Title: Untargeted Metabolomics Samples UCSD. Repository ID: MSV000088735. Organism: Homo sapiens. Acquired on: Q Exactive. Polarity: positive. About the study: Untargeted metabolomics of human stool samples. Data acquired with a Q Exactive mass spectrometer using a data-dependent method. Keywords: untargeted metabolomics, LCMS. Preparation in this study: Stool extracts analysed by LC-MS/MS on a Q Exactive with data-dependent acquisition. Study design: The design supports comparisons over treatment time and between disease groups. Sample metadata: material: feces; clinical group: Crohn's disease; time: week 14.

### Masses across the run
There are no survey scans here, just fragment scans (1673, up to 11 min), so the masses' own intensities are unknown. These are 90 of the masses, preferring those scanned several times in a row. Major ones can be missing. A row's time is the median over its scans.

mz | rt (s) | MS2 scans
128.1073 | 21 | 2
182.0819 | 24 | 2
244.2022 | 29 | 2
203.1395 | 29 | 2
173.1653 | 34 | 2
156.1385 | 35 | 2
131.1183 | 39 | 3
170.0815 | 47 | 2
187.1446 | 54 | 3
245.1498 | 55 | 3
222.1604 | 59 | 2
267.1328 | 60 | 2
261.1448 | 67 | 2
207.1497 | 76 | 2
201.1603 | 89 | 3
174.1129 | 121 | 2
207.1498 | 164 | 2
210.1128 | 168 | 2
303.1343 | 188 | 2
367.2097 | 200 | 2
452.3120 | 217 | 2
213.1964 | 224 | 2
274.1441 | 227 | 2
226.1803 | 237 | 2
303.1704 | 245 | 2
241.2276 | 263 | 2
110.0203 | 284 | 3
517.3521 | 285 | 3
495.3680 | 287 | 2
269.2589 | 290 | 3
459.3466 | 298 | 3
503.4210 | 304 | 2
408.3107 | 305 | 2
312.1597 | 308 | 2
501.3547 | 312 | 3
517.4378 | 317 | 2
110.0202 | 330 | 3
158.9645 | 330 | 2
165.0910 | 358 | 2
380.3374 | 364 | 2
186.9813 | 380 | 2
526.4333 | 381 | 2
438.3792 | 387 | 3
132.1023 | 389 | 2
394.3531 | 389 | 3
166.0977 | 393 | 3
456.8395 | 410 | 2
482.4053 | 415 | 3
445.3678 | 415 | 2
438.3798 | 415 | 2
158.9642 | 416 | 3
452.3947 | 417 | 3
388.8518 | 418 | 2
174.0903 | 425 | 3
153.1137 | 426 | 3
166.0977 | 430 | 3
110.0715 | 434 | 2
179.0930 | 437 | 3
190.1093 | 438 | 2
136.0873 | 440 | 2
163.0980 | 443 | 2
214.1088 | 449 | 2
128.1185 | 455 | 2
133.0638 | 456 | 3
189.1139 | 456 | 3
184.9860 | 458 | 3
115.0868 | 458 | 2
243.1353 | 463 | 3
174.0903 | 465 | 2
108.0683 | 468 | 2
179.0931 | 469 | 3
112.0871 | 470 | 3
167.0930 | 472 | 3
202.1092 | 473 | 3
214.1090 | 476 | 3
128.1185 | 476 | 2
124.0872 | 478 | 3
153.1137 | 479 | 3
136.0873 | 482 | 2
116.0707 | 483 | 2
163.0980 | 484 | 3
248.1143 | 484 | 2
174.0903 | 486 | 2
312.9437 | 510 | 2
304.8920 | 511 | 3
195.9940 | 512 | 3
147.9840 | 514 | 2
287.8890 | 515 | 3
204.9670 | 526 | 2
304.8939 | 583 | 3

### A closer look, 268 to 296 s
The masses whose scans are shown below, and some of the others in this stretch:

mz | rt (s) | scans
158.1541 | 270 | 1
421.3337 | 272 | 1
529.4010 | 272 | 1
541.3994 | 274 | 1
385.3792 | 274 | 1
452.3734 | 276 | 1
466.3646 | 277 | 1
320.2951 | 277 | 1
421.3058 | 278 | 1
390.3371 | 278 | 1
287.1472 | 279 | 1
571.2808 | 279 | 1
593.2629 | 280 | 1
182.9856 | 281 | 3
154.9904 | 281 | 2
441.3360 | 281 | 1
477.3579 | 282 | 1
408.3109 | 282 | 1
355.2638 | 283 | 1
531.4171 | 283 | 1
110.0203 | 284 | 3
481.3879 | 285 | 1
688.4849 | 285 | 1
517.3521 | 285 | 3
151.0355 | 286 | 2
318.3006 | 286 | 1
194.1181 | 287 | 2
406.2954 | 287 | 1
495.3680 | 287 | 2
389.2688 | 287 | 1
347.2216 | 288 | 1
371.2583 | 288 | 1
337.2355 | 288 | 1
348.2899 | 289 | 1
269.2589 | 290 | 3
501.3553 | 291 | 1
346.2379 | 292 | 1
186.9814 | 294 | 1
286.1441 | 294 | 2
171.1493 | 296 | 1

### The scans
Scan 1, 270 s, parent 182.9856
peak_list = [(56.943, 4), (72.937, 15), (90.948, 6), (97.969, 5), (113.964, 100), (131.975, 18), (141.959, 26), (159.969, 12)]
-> Reads as inorganic or metal-containing ion. Estimated probability 0.80.

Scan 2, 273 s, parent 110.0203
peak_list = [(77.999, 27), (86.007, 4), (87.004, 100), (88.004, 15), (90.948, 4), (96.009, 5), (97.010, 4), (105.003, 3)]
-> Reads as inorganic or metal-containing ion. Estimated probability 0.91.

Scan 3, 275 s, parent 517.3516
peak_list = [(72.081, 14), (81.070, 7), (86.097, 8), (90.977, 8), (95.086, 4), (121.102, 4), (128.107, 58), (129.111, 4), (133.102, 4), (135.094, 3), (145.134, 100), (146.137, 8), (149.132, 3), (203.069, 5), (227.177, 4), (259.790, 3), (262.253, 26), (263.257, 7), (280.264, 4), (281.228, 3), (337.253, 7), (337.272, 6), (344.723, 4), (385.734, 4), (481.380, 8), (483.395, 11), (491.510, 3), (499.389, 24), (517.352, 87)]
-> Ion formula probably C31H49O6+. This scan alone may not settle the call. Some main peaks are unassigned, so the spectrum may be mixed.

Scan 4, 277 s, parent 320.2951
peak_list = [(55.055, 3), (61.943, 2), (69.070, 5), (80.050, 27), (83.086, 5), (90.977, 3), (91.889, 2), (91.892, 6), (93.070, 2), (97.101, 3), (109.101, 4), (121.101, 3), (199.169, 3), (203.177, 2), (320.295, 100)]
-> Likely formula C21H38NO ([M]+, ion C21H38NO+). Estimated probability 0.80. Class: Pyridines and derivatives.
Fragment ions: m/z 55.055 C4H7+; m/z 69.070 C5H9+; m/z 80.050 C5H6N+; m/z 83.086 C6H11+; m/z 93.070 C7H9+; m/z 97.101 C7H13+; m/z 109.101 C8H13+; m/z 121.101 C9H13+; m/z 320.295 precursor
Structure candidates for C21H38NO [M]+, most likely first: 0.16 16-pyridin-1-ium-1-ylhexadecan-1-ol, OCCCCCCCCCCCCCCCC[n+]1ccccc1; 0.84 not listed

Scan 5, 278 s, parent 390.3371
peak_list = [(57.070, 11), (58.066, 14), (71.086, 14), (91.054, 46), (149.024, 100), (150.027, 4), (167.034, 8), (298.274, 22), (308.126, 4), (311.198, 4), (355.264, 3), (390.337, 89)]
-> Likely formula C25H44NO2 ([M]+, ion C25H44NO2+). Estimated probability 0.92.
Fragment ions: m/z 57.070 C4H9+; m/z 58.066 C3H8N+; m/z 71.086 C5H11+; m/z 91.054 C7H7+; m/z 298.274 C18H36NO2+; m/z 390.337 precursor
Structure candidates for C25H44NO2 [M]+, most likely first: 0.17 C[N+](C)(CCCCCCCCCCCCCCCC(=O)O)Cc1ccccc1 (in silico); 0.04 COC(=O)CCCCCCCCCCCCCC[N+](C)(C)Cc1ccccc1 (in silico); 0.79 not listed

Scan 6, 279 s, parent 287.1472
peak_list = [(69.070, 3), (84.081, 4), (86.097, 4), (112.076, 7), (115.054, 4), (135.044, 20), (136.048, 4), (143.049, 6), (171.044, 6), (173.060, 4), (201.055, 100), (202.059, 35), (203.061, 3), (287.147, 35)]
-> Ion formula probably C17H20NO3+. What was isolated is the M+1 isotope of that ion. Estimated probability 0.87.

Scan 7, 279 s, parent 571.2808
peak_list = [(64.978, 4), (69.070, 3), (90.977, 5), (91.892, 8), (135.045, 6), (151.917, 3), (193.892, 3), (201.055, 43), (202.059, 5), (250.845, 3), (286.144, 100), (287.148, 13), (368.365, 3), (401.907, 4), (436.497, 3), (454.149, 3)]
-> [2M+H]+ of C17H19NO3, probably Piperine, O=C(C=CC=Cc1ccc2c(c1)OCO2)N1CCCCC1. Another ion of the same compound would help confirm this. Estimated probability 0.76.
Fragment ions: m/z 135.045 C8H7O2+; m/z 201.055 C12H9O3+ from *C(=O)C=CC=Cc1ccc2c(c1)OCO2; m/z 286.144 C17H20NO3+

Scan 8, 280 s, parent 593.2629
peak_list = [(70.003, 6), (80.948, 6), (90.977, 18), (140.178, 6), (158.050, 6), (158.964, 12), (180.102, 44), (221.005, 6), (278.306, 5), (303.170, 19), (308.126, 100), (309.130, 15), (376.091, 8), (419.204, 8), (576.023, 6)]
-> Comes out with scan 7, and together they fit one molecule, C17H19NO3, as [2M+H]+ there and [2M+Na]+ here. [2M+Na]+ of C17H19NO3, probably Piperine, O=C(C=CC=Cc1ccc2c(c1)OCO2)N1CCCCC1. Another ion of the same compound would help confirm this. Estimated probability 0.71.
Fragment ions: m/z 180.102 C10H14NO2+; m/z 303.170 C17H23N2O3+; m/z 308.126 C17H19NNaO3+

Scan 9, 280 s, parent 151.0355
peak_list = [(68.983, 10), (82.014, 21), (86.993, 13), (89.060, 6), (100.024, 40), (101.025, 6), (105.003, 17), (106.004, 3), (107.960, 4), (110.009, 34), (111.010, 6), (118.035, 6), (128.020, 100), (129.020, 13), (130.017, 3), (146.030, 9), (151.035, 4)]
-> Likely magnesium adduct ion: MgC5H7N2O2+. Estimated probability 0.79.

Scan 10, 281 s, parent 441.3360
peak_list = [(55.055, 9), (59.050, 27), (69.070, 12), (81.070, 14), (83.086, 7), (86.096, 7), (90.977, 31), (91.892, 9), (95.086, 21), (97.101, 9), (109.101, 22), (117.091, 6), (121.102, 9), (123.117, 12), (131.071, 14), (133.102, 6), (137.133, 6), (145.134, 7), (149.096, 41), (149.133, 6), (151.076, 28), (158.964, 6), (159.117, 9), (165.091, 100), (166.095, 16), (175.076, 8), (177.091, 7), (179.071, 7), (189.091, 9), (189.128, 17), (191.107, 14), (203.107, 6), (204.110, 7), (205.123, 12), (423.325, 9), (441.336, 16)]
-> Ion formula probably C29H45O3+. Estimated probability 0.84.
Fragment ions: m/z 55.055 C4H7+; m/z 59.050 C3H7O+; m/z 69.070 C5H9+; m/z 81.070 C6H9+; m/z 83.086 C6H11+; m/z 95.086 C7H11+; m/z 97.101 C7H13+; m/z 109.101 C8H13+; m/z 117.091 C6H13O2+; m/z 121.102 C9H13+; m/z 123.117 C9H15+; m/z 131.071 C6H11O3+; m/z 133.102 C10H13+; m/z 137.133 C10H17+; m/z 149.096 C10H13O+; m/z 149.133 C11H17+; m/z 151.076 C9H11O2+; m/z 159.117 C12H15+; m/z 165.091 C10H13O2+; m/z 175.076 C11H11O2+; m/z 177.091 C11H13O2+; m/z 179.071 C10H11O3+; m/z 189.091 C12H13O2+; m/z 189.128 C13H17O+; m/z 191.107 C12H15O2+; m/z 203.107 C13H15O2+; m/z 205.123 C13H17O2+; m/z 423.325 C29H43O2+; m/z 441.336 precursor
Structure candidates for C29H44O3 [M+H]+, most likely first: 0.13 Vatiquinone, CC(C)=CCCC(C)=CCCC(C)=CCCC(C)(O)CCC1=C(C)C(=O)C(C)=C(C)C1=O; 0.05 13'-hydroxy-alpha-tocotrienol, CC(=CCCC(C)=CCCC(C)=CCCC1(C)CCc2c(C)c(O)c(C)c(C)c2O1)CO; 0.82 not listed

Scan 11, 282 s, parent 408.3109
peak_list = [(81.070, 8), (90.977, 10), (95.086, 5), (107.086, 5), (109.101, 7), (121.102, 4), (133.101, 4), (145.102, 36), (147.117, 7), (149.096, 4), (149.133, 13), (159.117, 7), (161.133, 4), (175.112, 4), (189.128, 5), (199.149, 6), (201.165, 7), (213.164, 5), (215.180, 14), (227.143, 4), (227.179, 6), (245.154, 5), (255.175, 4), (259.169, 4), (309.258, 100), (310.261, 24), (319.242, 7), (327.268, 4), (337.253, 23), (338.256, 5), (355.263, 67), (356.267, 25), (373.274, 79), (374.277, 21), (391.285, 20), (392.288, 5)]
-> [M+NH4]+ of C24H38O4. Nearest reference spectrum 12-Ketolithocholic acid, CC(CCC(=O)O)C1CCC2C3CCC4CC(O)CCC4(C)C3CC(=O)C12C; the fit is partial, so an isomer is as likely.
Fragment ions: m/z 81.070 C6H9+; m/z 95.086 C7H11+; m/z 107.086 C8H11+; m/z 109.101 C8H13+; m/z 121.102 C9H13+; m/z 133.101 C10H13+; m/z 145.102 C11H13+; m/z 147.117 C11H15+; m/z 149.133 C11H17+; m/z 159.117 C12H15+; m/z 161.133 C12H17+; m/z 199.149 C15H19+; m/z 201.165 C15H21+; m/z 213.164 C16H21+; m/z 215.180 C16H23+; m/z 309.258 C23H33+; m/z 337.253 C24H33O+; m/z 355.263 C24H35O2+; m/z 373.274 C24H37O3+; m/z 391.285 C24H39O4+

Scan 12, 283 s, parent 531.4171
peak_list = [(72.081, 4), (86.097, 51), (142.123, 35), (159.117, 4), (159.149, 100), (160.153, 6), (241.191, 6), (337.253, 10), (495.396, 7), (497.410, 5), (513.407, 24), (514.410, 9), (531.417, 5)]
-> Ion formula probably C32H55N2O4+. Estimated probability 0.66.
Fragment ions: m/z 86.097 C5H12N+; m/z 142.123 C8H16NO+; m/z 159.149 C8H19N2O+; m/z 241.191 C13H25N2O2+; m/z 495.396 C32H51N2O2+; m/z 513.407 C32H53N2O3+; m/z 531.417 precursor

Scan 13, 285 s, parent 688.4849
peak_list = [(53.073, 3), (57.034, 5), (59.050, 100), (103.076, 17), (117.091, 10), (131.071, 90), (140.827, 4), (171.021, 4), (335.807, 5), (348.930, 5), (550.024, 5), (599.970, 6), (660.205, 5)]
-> Likely formula C33H66O13 ([M+NH4]+, ion C33H70NO13+). Estimated probability 0.95. Class: Organooxygen compounds.
Fragment ions: m/z 57.034 C3H5O+; m/z 59.050 C3H7O+; m/z 103.076 C5H11O2+; m/z 117.091 C6H13O2+; m/z 131.071 C6H11O3+
Structure candidates for C33H66O13 [M+NH4]+, most likely first: 0.10 CC(O)COC(C)COC(C)COC(C)COC(C)COC(C)COC(C)COC(C)COC(C)COC(C)COC(C)C(=O)O (in silico); 0.08 CC(O)COC(C)COC(C)COC(C)COC(C)COC(C)COC(C)COC(C)COC(C)COC(C)COCCC(=O)O; 0.82 not listed

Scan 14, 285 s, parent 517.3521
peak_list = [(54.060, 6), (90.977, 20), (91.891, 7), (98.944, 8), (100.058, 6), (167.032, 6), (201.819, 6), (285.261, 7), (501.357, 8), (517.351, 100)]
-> Ion formula probably C31H49O6+. This scan alone may not settle the call.

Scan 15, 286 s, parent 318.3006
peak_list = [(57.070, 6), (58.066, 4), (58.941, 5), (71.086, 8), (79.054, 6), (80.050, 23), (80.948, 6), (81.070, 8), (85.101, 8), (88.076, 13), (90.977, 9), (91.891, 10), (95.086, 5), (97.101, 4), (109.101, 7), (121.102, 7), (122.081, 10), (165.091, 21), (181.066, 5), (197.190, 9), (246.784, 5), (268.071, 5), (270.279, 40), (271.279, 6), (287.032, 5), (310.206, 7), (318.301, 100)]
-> Ion formula C18H40NO3+; adduct and structure open. Estimated probability 0.98.
Fragment ions: m/z 57.070 C4H9+; m/z 58.066 C3H8N+; m/z 71.086 C5H11+; m/z 79.054 C6H7+; m/z 80.050 C5H6N+; m/z 81.070 C6H9+; m/z 85.101 C6H13+; m/z 88.076 C4H10NO+; m/z 95.086 C7H11+; m/z 97.101 C7H13+; m/z 109.101 C8H13+; m/z 121.102 C9H13+; m/z 122.081 C4H12NO3+; m/z 270.279 C17H36NO+; m/z 318.301 precursor
Structure candidates for C18H36O3 [M+NH4]+, most likely first: 0.25 10(S)-Hydroxyoctadecanoic acid, CCCCCCCCC(O)CCCCCCCCC(=O)O; 0.11 8-hydroxyoctadecanoic acid, CCCCCCCCCCC(O)CCCCCCC(=O)O; 0.10 7-hydroxyoctadecanoic acid, CCCCCCCCCCCC(O)CCCCCC(=O)O; 0.08 9-hydroxy-octadecanoate, CCCCCCCCCC(O)CCCCCCCC(=O)O; 0.04 2-Hydroxyethyl palmitate, CCCCCCCCCCCCCCCC(=O)OCCO; 0.42 not listed

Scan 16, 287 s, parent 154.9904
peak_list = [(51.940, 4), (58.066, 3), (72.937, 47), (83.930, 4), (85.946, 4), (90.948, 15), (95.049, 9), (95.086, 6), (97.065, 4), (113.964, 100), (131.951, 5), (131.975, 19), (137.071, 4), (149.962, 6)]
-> Reads as inorganic or metal-containing ion. Estimated probability 0.80.

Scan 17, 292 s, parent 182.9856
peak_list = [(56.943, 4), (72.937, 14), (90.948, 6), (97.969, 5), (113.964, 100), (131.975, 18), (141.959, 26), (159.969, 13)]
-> Reads as inorganic or metal-containing ion. Estimated probability 0.80.

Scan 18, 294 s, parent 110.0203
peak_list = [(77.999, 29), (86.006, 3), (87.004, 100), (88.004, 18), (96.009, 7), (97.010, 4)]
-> Reads as inorganic or metal-containing ion. This scan alone may not settle the call. Estimated probability 0.89.

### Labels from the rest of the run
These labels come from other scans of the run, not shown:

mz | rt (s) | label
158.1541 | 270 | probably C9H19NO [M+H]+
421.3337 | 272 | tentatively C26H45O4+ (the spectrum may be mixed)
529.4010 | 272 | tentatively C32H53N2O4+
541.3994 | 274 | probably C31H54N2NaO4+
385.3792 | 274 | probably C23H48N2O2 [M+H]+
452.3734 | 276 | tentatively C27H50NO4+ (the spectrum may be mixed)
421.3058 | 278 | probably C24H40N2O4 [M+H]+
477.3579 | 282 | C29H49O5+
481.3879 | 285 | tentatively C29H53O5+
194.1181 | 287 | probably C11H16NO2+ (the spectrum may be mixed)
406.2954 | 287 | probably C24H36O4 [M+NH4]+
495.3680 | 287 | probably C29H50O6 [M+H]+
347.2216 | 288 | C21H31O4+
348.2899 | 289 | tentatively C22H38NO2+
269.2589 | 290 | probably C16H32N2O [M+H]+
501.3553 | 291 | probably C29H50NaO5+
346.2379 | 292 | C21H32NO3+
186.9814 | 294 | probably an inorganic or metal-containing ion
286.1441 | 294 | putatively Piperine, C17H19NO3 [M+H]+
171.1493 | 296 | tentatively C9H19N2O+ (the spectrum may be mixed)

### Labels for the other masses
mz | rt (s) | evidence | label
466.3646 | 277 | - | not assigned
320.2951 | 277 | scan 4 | probably C21H38NO [M]+
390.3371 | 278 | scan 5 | probably C25H44NO2 [M]+
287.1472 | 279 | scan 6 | perhaps an isotope peak of C17H20NO3+
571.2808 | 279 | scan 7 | likely Piperine, C17H19NO3 [2M+H]+
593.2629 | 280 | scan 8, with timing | probably [2M+Na]+ of the molecule that gives 571.2808 (likely Piperine)
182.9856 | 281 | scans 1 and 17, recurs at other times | probably an inorganic or metal-containing ion (perhaps background, or a peak's tail)
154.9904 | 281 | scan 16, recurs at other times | probably an inorganic or metal-containing ion (perhaps background, or a peak's tail)
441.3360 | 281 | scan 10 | tentatively C29H45O3+
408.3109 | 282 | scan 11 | tentatively 12-Ketolithocholic acid or an isomer, C24H38O4 [M+NH4]+
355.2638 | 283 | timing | probably [M+H-2H2O]+ of the molecule that gives 408.3109 (tentatively 12-Ketolithocholic acid or an isomer)
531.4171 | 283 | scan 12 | tentatively C32H55N2O4+
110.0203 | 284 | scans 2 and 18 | probably an inorganic or metal-containing ion
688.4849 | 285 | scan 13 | probably C33H66O13 [M+NH4]+
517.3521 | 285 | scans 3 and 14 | tentatively C31H49O6+ (the spectrum may be mixed)
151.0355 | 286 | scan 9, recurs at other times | probably a magnesium adduct ion (perhaps background, or a peak's tail)
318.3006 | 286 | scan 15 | C18H40NO3+
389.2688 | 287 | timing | probably [M+H]+ of the molecule that gives 406.2954 (C24H36O4)
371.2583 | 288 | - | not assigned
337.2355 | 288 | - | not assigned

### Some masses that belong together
- At 279 s, 2 masses probably come from one molecule, likely Piperine (C17H19NO3): 571.2808 [2M+H]+ and 593.2629 [2M+Na]+.
- At 282 s, 2 masses probably come from one molecule, tentatively 12-Ketolithocholic acid or an isomer (C24H38O4): 408.3109 [M+NH4]+ and 355.2638 [M+H-2H2O]+.
- At 287 s, 2 masses probably come from one molecule, C24H36O4: 406.2954 [M+NH4]+ and 389.2688 [M+H]+.